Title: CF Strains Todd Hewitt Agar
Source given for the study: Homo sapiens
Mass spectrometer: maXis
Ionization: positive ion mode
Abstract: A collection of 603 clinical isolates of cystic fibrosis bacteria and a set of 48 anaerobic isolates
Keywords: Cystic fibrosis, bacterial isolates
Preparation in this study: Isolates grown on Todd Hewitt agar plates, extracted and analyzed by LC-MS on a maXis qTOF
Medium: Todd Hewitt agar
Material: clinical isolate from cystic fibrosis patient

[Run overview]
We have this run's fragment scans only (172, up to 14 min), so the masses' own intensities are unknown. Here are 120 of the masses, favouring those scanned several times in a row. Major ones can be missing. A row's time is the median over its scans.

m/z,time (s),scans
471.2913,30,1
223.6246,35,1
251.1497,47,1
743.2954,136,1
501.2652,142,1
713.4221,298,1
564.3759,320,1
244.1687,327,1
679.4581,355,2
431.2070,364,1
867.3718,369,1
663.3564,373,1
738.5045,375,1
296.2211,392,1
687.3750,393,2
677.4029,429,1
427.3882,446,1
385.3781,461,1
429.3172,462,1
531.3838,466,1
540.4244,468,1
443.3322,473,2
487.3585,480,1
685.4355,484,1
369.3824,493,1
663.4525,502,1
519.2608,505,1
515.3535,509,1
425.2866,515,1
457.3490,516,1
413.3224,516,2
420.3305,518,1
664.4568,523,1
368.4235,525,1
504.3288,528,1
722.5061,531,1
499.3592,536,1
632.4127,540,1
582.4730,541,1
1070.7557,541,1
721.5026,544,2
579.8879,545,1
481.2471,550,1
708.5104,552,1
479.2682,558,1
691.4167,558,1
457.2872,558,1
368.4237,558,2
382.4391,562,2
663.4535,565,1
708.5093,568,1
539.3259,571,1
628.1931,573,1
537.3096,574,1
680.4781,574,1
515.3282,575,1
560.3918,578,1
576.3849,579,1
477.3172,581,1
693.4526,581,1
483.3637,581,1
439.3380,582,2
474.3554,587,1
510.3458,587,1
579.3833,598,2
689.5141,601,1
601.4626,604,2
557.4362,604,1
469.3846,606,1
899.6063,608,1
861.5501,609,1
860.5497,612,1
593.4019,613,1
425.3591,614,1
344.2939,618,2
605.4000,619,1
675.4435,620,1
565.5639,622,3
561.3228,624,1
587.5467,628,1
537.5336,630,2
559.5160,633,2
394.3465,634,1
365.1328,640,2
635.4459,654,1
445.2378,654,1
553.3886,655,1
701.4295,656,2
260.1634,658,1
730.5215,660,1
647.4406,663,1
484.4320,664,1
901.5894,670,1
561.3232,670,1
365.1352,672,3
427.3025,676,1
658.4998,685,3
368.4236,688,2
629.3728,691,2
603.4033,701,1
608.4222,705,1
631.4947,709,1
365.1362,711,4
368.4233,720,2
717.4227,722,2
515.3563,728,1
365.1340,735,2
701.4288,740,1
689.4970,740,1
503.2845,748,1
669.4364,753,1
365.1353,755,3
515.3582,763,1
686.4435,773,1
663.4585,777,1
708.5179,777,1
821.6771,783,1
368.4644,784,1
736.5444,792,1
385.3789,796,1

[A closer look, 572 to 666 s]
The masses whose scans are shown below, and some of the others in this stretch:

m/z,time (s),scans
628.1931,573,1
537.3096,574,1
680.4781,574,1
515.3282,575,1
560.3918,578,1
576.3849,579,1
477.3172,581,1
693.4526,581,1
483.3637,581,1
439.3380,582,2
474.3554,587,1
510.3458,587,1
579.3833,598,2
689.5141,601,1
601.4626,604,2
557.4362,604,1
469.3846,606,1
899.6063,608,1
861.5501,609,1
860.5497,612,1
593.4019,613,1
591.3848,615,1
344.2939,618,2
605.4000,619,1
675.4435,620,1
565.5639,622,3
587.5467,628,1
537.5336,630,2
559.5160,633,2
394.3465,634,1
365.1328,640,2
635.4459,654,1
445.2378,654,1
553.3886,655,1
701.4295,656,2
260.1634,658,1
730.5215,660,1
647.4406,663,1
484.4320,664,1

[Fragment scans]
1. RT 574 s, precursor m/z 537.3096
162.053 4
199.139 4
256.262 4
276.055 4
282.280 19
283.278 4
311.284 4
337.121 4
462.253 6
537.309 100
Tentative composition C31H47NaO4P+. This ion alone may not settle the call.

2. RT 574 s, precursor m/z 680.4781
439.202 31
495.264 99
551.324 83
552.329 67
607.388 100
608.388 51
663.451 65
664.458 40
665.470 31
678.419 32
Tentative composition C42H67NO4P+.

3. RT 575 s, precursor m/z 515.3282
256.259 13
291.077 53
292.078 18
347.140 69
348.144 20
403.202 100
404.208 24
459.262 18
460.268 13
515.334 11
C31H48O4P+; most likely C31H47O4P as [M+H]+. No structure assigned. Confidence 0.84.
Peaks:
291.077 C15H16O4P+
347.140 C19H24O4P+
403.202 C23H32O4P+
459.262 C27H40O4P+ (loss of C4H8)
Chance of each structure for C31H47O4P [M+H]+:
CC(=O)CP(=O)(Oc1ccc(C(C)(C)C)cc1C(C)(C)C)Oc1ccc(C(C)(C)C)cc1C(C)(C)C (in silico) (0.06)
CC(C)(C)c1cc2c(c(C(C)(C)C)c1)OP(=O)(O)Oc1c(cc(C(C)(C)C)cc1C(C)(C)C)CCC2 (0.06)
not listed (0.88)

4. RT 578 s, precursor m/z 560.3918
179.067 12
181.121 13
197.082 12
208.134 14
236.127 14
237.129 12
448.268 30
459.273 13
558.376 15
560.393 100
Tentative composition C31H55NNaO6+. This scan alone may not settle the call. Confidence 0.73.
Peaks:
179.067 C8H12NaO3+
208.134 C12H18NO2+
236.127 C13H18NO3+
448.268 C23H39NNaO6+
459.273 C25H40NaO6+
560.393 C31H55NNaO6+ (precursor)

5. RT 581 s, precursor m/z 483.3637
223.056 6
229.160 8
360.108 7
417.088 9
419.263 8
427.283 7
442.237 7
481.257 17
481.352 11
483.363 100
Tentative composition C26H52NaO6+. This ion alone may not settle the call.

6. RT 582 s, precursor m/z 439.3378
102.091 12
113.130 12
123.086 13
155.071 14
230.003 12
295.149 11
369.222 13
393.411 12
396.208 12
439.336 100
Tentative composition C24H48NaO5+. This ion alone may not settle the call.

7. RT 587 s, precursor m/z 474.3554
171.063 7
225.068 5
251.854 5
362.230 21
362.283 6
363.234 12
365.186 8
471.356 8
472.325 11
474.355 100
Tentative composition C29H48NO4+. This scan alone may not settle the call.

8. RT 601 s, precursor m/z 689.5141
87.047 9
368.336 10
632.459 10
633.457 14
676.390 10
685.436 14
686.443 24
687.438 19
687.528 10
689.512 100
Tentative composition C38H74O8P+. This scan alone may not settle the call.

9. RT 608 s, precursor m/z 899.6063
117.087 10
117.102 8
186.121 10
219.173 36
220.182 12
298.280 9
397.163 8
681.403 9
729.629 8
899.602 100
Tentative composition C56H83O9+. This ion alone may not settle the call.

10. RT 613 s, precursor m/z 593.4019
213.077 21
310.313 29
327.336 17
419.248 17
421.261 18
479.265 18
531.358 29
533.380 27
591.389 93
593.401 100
Tentative composition C32H58NaO8+. This scan alone may not settle the call.

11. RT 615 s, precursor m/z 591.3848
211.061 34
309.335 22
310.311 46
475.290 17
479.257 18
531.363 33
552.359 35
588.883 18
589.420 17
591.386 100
Precursor loses C2H4O2 to 531.363.

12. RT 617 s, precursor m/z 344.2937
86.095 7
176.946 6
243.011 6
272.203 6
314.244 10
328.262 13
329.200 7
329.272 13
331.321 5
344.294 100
Tentative composition C23H38NO+.

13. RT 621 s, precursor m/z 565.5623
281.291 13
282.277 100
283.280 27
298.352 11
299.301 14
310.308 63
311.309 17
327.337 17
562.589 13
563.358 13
Tentatively N-[2-(hexadecanoylamino)ethyl]octadecanamide, CCCCCCCCCCCCCCCCCC(=O)NCCNC(=O)CCCCCCCCCCCCCCC or a related isomer (C36H72N2O2, [M+H]+). This scan alone may not settle the call. Confidence 0.68.
Peaks:
282.277 C18H36NO+
310.308 C20H40NO+
327.337 C20H43N2O+

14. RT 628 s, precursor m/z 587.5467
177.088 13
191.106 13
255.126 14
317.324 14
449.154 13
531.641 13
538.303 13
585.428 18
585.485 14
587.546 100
Tentative composition C36H72N2NaO2+. This ion alone may not settle the call. Some main peaks are unassigned, so the spectrum may be mixed.

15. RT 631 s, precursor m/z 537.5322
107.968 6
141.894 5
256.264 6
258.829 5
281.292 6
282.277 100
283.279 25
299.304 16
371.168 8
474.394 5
C34H69N2O2+; most likely C34H68N2O2 as [M+H]+. No structure assigned. This scan alone may not settle the call. Confidence 0.75.
Peaks:
256.264 C16H34NO+
282.277 C18H36NO+
299.304 C18H39N2O+
Chance of each structure for C34H68N2O2 [M+H]+:
N-[2-(hexadecanoylamino)ethyl]hexadecanamide, CCCCCCCCCCCCCCCC(=O)NCCNC(=O)CCCCCCCCCCCCCCC (0.15)
not listed (0.85)

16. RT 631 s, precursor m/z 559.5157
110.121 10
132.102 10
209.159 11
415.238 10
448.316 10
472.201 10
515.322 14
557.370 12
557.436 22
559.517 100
Elutes with scan 15, and together they fit one molecule, C34H68N2O2, as [M+H]+ there and [M+Na]+ here. So this ion is probably C34H68N2NaO2+.

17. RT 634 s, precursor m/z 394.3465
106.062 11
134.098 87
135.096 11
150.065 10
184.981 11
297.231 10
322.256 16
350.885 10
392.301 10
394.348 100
Tentative composition C28H44N+.

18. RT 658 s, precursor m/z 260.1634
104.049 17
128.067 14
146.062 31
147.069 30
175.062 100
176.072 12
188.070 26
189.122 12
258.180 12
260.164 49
[M+H]+ of C16H21NO2; probably 2-heptyl-3-hydroxy-4(1H)-Quinolone, CCCCCCCc1nc2ccccc2c(O)c1O or a near isomer. Confidence 0.75. Likely class: Quinolines and derivatives.
Peaks:
104.049 C7H6N+
188.070 C11H10NO2+ (loss of C5H12)
260.164 C16H22NO2+ (precursor)
Chance of each structure for C16H21NO2 [M+H]+:
2-heptyl-3-hydroxy-4(1H)-Quinolone, CCCCCCCc1nc2ccccc2c(O)c1O (0.43)
not listed (0.57)

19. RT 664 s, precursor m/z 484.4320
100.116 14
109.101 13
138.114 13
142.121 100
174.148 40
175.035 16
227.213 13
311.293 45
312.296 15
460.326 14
Tentative composition C29H58NO4+. This scan alone may not settle the call.

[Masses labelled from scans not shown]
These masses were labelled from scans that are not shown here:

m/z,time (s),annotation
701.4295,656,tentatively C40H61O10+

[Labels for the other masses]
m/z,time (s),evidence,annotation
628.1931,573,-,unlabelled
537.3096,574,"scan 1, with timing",probably [M+Na]+ of the molecule that gives 515.3282 (C31H47O4P)
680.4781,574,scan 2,tentatively C42H67NO4P+
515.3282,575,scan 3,probably C31H47O4P [M+H]+
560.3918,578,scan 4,tentatively C31H55NNaO6+
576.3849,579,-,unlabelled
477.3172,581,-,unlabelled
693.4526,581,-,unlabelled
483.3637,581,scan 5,tentatively C26H52NaO6+
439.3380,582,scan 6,tentatively C24H48NaO5+
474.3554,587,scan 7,tentatively C29H48NO4+
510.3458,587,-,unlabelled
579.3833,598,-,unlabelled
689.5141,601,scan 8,tentatively C38H74O8P+
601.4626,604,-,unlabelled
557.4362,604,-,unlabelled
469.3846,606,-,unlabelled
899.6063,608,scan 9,tentatively C56H83O9+
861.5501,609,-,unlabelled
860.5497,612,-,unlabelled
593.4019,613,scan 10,tentatively C32H58NaO8+
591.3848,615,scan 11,unlabelled
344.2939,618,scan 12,tentatively C23H38NO+
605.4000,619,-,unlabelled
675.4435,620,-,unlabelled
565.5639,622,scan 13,"tentatively N-[2-(hexadecanoylamino)ethyl]octadecanamide or an isomer, C36H72N2O2 [M+H]+, usually a lab contaminant"
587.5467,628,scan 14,tentatively C36H72N2NaO2+ (the spectrum may be mixed)
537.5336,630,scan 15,probably C34H68N2O2 [M+H]+
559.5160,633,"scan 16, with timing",probably [M+Na]+ of the molecule that gives 537.5336 (C34H68N2O2)
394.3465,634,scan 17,tentatively C28H44N+
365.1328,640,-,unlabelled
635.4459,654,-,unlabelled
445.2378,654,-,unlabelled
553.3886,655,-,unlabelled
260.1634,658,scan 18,"likely 2-heptyl-3-hydroxy-4(1H)-Quinolone or an isomer, C16H21NO2 [M+H]+"
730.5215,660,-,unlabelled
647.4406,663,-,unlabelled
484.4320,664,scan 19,tentatively C29H58NO4+

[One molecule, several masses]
- At 575 s, 2 masses probably come from one molecule, C31H47O4P: 515.3282 [M+H]+ and 537.3096 [M+Na]+.
- At 630 s, 2 masses probably come from one molecule, C34H68N2O2: 537.5336 [M+H]+ and 559.5160 [M+Na]+.